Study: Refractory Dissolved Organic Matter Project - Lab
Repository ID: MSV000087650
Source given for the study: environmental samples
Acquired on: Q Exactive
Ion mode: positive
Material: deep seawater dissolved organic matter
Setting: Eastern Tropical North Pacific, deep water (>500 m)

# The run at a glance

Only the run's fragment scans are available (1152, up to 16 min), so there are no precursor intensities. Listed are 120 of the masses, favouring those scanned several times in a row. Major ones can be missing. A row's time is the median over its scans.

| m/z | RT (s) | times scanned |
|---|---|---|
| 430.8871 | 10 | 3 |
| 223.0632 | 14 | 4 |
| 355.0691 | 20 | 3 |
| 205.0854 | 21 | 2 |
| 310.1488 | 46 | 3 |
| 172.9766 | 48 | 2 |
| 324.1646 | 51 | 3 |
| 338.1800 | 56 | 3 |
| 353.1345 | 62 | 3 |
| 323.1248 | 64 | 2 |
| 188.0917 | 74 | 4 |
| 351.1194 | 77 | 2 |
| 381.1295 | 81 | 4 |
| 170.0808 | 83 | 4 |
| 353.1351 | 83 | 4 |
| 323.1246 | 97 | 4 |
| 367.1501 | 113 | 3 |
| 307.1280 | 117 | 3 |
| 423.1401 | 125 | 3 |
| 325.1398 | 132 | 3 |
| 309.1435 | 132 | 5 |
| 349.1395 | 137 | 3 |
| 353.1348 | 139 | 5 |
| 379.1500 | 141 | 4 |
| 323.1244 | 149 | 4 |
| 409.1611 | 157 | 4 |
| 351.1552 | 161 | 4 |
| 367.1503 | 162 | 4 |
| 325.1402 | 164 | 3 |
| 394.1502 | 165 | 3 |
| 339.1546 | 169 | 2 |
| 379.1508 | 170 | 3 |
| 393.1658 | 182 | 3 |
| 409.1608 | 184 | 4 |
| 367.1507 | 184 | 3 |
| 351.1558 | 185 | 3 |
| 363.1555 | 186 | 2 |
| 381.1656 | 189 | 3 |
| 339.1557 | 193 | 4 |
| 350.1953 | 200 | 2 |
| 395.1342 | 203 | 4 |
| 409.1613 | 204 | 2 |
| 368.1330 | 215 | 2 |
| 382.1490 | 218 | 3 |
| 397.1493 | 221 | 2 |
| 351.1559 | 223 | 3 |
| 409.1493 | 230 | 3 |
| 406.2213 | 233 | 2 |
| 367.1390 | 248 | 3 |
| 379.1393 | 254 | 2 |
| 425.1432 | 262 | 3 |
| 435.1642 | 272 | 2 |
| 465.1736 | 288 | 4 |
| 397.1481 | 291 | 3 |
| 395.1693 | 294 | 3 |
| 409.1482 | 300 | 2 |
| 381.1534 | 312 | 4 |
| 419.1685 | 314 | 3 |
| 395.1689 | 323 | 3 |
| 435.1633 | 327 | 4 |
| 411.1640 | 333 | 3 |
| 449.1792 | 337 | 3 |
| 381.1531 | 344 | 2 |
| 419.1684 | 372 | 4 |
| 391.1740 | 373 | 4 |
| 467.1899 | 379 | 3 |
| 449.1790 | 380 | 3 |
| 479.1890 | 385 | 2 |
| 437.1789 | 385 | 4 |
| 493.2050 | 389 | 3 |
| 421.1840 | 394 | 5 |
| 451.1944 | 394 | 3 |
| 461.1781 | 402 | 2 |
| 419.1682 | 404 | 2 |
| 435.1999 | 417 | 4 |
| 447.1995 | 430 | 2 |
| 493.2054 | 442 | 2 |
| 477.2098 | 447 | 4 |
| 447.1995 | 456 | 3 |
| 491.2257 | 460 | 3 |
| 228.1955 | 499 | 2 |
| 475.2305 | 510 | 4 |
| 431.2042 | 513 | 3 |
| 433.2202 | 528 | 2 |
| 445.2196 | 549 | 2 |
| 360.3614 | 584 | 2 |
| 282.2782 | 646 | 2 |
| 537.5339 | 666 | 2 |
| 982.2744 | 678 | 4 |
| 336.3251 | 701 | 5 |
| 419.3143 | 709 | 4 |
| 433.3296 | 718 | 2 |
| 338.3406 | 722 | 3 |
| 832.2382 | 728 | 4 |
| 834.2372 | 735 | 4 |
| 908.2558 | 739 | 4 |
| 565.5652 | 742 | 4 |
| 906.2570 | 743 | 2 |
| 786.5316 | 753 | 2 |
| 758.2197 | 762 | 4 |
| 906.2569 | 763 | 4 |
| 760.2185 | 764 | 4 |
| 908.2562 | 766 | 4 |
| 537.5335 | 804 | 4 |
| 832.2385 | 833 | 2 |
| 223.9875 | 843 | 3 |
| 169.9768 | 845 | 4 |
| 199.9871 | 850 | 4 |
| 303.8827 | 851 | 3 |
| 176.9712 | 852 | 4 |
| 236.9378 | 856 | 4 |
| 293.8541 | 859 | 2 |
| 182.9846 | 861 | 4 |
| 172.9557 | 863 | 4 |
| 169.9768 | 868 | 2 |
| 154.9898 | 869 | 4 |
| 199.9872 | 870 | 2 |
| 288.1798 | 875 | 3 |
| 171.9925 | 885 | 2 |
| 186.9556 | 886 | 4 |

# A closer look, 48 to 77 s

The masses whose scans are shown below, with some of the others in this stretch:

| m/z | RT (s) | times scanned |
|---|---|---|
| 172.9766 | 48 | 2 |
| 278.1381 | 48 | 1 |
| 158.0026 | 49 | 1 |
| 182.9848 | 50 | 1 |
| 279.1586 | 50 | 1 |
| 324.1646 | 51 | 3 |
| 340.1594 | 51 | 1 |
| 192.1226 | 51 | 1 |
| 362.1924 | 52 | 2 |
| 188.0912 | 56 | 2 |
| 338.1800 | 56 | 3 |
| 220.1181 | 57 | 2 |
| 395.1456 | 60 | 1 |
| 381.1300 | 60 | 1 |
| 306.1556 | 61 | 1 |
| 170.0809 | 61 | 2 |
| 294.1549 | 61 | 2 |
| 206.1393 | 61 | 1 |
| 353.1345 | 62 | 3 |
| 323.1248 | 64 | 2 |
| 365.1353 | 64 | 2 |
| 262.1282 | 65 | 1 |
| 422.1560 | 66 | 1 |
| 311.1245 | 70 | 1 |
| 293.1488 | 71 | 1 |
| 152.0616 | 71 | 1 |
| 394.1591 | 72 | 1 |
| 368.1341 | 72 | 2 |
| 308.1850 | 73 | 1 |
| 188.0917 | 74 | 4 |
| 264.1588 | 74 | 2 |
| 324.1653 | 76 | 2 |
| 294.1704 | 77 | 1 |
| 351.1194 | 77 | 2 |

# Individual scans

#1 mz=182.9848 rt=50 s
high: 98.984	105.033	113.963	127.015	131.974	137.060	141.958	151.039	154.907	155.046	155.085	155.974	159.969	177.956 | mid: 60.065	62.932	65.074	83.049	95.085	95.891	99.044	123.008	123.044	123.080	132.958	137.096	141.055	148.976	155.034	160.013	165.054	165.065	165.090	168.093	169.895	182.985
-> Probably not a sample metabolite as such: iron adduct ion, FeC5H7N2O2+. A better scan would help confirm this. Estimated probability 0.89.

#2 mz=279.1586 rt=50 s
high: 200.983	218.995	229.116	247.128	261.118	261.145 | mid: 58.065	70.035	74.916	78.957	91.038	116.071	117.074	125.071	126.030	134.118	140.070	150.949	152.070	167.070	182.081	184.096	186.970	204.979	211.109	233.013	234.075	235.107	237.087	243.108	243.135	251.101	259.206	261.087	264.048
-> Best ion formula, uncertain: C16H23O4+.

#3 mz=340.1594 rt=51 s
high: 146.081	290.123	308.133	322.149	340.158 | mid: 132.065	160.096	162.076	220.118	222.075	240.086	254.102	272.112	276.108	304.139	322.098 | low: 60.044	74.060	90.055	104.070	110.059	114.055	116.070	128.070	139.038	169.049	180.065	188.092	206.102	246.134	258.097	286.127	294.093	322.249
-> Likely formula C13H25NO9 ([M+H]+, ion C13H26NO9+). Estimated probability 0.99.
Chance of each structure for C13H25NO9 [M+H]+:
  Camiglibose, COC1OC(CN2CC(O)C(O)C(O)C2CO)C(O)C(O)C1O 34%
  OCC1NC(CC2OC(CO)C(O)C(O)C2O)C(O)C(O)C1O 5%
  COC1OC(C)C(NC2OC(CO)C(O)C(O)C2O)C(O)C1O 4%
  not listed 57%
Fragment ions:
  60.044 C2H6NO+
  74.060 C3H8NO+
  90.055 C3H8NO2+
  104.070 C4H10NO2+
  110.059 C6H8NO+
  114.055 C5H8NO2+
  116.070 C5H10NO2+
  128.070 C6H10NO2+
  132.065 C5H10NO3+
  139.038 C7H7O3+
  146.081 C6H12NO3+
  160.096 C7H14NO3+
  162.076 C6H12NO4+
  169.049 C8H9O4+
  180.065 C9H10NO3+
  188.092 C8H14NO4+
  206.102 C8H16NO5+
  220.118 C9H18NO5+
  222.075 C11H12NO4+
  240.086 C11H14NO5+
  246.134 C11H20NO5+ (loss of C2H6O4)
  254.102 C12H16NO5+
  272.112 C12H18NO6+
  286.127 C13H20NO6+ (loss of 3 H2O)
  290.123 C12H20NO7+
  304.139 C13H22NO7+ (loss of 2 H2O)
  308.133 C12H22NO8+ (loss of CH4O)
  322.149 C13H24NO8+ (loss of H2O)
  340.158 C13H26NO9+ precursor

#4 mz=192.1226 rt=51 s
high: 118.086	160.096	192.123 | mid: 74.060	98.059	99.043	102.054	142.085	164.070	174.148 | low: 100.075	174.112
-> Composition C8H18NO4+; not identified further. Estimated probability 1.00.
Fragment ions:
  74.060 C3H8NO+
  98.059 C5H8NO+
  99.043 C5H7O2+
  100.075 C5H10NO+ (loss of C3H8O3)
  102.054 C4H8NO2+ (loss of C4H10O2)
  118.086 C5H12NO2+ (loss of C3H6O2)
  142.085 C7H12NO2+
  160.096 C7H14NO3+ (loss of CH4O)
  174.112 C8H16NO3+ (loss of H2O)
  192.123 C8H18NO4+ precursor

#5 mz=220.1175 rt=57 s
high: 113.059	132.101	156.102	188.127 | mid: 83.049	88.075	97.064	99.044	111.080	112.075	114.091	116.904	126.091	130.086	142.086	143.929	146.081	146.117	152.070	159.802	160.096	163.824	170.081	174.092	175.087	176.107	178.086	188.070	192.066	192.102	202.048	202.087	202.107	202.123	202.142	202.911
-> Likely formula C9H17NO5 ([M+H]+, ion C9H18NO5+).

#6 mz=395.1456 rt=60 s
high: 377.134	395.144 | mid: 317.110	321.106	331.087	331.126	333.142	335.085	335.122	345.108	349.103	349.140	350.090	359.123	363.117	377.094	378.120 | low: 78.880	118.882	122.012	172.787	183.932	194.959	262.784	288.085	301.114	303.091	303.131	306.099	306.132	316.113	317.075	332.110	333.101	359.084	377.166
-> Reads as metal adduct ion. Estimated probability 0.67.

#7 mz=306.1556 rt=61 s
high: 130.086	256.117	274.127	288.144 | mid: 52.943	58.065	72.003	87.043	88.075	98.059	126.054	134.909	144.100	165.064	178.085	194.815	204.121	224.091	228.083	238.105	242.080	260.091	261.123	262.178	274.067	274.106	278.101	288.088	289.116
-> Losses from the precursor: H2O to 288.144. Small ions: 130.086 C6H12NO2+, 88.075 C4H10NO+, 87.043 C4H7O2+, 58.065 C3H8N+. Formula: undetermined. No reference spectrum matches.

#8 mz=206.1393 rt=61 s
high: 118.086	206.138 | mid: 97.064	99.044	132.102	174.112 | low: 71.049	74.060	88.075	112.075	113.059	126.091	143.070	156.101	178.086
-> Likely formula C9H19NO4 ([M+H]+, ion C9H20NO4+). Estimated probability 0.78.
Fragment ions:
  71.049 C4H7O+
  74.060 C3H8NO+
  88.075 C4H10NO+
  97.064 C6H9O+
  99.044 C5H7O2+
  112.075 C6H10NO+
  113.059 C6H9O2+
  118.086 C5H12NO2+ (loss of C4H8O2)
  126.091 C7H12NO+
  132.102 C6H14NO2+ (loss of C3H6O2)
  143.070 C7H11O3+
  156.101 C8H14NO2+
  174.112 C8H16NO3+ (loss of CH4O)
  206.138 C9H20NO4+ precursor

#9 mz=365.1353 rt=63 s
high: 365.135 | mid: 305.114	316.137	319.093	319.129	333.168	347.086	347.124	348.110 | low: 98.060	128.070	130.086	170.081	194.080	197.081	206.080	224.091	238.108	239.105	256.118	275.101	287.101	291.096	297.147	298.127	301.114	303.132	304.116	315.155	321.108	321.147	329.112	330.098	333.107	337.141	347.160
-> Losses from the precursor: H2O to 347.124, CH2O2 to 319.129, C2H6O to 319.093, C2H4O2 to 305.114. Small ions: 170.081 C8H12NO3+, 130.086 C6H12NO2+, 128.070 C6H10NO2+, 98.060 C5H8NO+. Formula: undetermined. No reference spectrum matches.

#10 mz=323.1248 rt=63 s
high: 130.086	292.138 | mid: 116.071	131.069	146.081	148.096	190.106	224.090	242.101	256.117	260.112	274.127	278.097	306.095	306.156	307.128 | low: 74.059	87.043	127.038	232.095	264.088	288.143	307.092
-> Small ions: 148.096 C6H14NO3+, 146.081 C6H12NO3+, 130.086 C6H12NO2+, 116.071 C5H10NO2+. Formula: undetermined. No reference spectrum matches.

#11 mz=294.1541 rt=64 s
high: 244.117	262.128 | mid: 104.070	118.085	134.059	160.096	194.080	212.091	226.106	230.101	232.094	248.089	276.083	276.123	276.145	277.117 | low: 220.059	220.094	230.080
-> Likely formula C12H23NO7 ([M+H]+, ion C12H24NO7+). Estimated probability 0.84.
Chance of each structure for C12H23NO7 [M+H]+:
  COC1OC(C)C(NC(=O)C(O)CCO)C(O)C1OC 8%
  COC1OC(CO)C(O)C(O)C1CC1NCC(O)C1O 7%
  not listed 85%
Fragment ions:
  104.070 C4H10NO2+
  118.085 C5H12NO2+
  134.059 C8H8NO+
  160.096 C7H14NO3+
  194.080 C10H12NO3+
  212.091 C10H14NO4+
  226.106 C11H16NO4+
  230.101 C10H16NO5+
  244.117 C11H18NO5+
  262.128 C11H20NO6+ (loss of CH4O)

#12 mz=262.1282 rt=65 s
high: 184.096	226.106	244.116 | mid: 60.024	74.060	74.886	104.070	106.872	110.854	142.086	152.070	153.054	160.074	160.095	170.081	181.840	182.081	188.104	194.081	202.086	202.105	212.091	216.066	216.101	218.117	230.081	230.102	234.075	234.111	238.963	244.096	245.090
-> Composition C11H20NO6+; not identified further. Estimated probability 0.98.
Fragment ions:
  74.060 C3H8NO+
  104.070 C4H10NO2+
  142.086 C7H12NO2+
  152.070 C8H10NO2+
  153.054 C8H9O3+
  160.074 C10H10NO+
  160.095 C7H14NO3+
  170.081 C8H12NO3+ (loss of C3H8O3)
  182.081 C9H12NO3+
  184.096 C9H14NO3+ (loss of C2H6O3)
  194.081 C10H12NO3+
  212.091 C10H14NO4+
  226.106 C11H16NO4+ (loss of 2 H2O)
  230.102 C10H16NO5+ (loss of CH4O)
  244.116 C11H18NO5+ (loss of H2O)

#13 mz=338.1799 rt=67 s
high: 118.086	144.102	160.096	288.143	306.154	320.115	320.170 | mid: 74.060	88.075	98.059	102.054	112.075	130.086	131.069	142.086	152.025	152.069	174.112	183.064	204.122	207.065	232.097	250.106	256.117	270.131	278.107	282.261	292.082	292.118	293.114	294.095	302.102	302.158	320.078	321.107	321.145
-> Likely formula C14H27NO8 ([M+H]+, ion C14H28NO8+). Estimated probability 0.94.
Fragment ions:
  74.060 C3H8NO+
  88.075 C4H10NO+
  98.059 C5H8NO+
  102.054 C4H8NO2+
  112.075 C6H10NO+
  118.086 C5H12NO2+
  130.086 C6H12NO2+
  131.069 C6H11O3+
  142.086 C7H12NO2+
  144.102 C7H14NO2+
  152.069 C8H10NO2+
  160.096 C7H14NO3+
  174.112 C8H16NO3+
  183.064 C9H11O4+
  204.122 C9H18NO4+
  207.065 C11H11O4+
  250.106 C13H16NO4+
  256.117 C12H18NO5+
  288.143 C13H22NO6+
  302.158 C14H24NO6+ (loss of 2 H2O)
  306.154 C13H24NO7+ (loss of CH4O)
  320.170 C14H26NO7+ (loss of H2O)

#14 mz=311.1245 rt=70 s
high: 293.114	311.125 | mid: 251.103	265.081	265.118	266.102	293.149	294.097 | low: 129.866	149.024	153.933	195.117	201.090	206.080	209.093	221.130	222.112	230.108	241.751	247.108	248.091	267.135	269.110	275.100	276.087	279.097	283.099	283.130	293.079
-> Losses from the precursor: NH3 to 294.097, H2O to 293.114, CH3NO to 266.102, CH2O2 to 265.118. Formula: undetermined. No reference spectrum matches.

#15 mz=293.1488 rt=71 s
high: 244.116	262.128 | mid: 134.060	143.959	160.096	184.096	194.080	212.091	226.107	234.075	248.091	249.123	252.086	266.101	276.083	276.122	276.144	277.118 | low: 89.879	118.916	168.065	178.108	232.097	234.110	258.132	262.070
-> Probably not a sample metabolite as such: calcium adduct ion, CaC12H26N2O2Na+. Estimated probability 0.54.

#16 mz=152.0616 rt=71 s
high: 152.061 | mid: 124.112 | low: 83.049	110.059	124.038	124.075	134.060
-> Formula: undetermined. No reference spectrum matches.

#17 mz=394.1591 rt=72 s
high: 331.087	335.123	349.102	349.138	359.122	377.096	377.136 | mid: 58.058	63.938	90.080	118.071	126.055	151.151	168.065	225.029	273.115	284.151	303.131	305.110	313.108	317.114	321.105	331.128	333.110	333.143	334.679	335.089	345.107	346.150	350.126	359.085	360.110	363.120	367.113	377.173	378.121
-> Losses from the precursor: H2O + NH3 to 359.122, CH3NO to 349.138. Small ions: 168.065 C8H10NO3+. Formula: undetermined. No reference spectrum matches.

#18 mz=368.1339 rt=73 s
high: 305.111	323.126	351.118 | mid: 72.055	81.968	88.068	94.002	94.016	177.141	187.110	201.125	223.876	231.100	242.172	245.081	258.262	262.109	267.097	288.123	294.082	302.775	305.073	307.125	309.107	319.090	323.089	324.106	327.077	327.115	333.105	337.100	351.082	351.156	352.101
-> Reads as metal adduct ion. Estimated probability 0.54.

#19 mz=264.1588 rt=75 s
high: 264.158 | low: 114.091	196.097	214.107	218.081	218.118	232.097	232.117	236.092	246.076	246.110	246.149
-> Best ion formula, uncertain: C15H22NO3+. A better scan would help confirm this.

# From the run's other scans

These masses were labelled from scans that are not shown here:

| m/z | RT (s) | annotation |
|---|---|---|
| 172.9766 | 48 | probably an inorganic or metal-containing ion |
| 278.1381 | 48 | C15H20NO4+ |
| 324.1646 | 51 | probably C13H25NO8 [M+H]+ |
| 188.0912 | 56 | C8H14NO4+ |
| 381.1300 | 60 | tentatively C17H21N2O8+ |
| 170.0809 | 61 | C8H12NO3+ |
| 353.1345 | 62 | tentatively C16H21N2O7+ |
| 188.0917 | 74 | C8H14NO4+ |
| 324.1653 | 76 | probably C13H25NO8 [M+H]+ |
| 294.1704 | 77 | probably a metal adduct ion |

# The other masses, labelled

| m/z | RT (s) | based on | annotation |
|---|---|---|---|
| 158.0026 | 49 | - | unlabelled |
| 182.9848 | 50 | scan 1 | probably an iron adduct ion |
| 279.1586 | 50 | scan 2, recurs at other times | tentatively C16H23O4+ (perhaps background, or a peak's tail) |
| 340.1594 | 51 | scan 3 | probably C13H25NO9 [M+H]+ |
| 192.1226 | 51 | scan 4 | C8H18NO4+ |
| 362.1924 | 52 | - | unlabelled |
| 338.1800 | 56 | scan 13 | probably C14H27NO8 [M+H]+ |
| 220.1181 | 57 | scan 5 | probably C9H17NO5 [M+H]+ |
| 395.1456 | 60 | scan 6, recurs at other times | probably a metal adduct ion (perhaps background, or a peak's tail) |
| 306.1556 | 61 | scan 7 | unlabelled |
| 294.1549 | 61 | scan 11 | probably C12H23NO7 [M+H]+ |
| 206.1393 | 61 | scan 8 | probably C9H19NO4 [M+H]+ |
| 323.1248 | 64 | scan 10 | unlabelled |
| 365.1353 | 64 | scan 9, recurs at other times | unlabelled (perhaps background, or a peak's tail) |
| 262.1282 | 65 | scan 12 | C11H20NO6+ |
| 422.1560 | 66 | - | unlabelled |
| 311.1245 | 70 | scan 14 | unlabelled |
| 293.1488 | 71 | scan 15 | probably a calcium adduct ion |
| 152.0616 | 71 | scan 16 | unlabelled |
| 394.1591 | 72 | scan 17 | unlabelled |
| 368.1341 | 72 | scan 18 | probably a metal adduct ion |
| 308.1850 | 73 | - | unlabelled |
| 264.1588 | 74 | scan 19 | tentatively C15H22NO3+ |
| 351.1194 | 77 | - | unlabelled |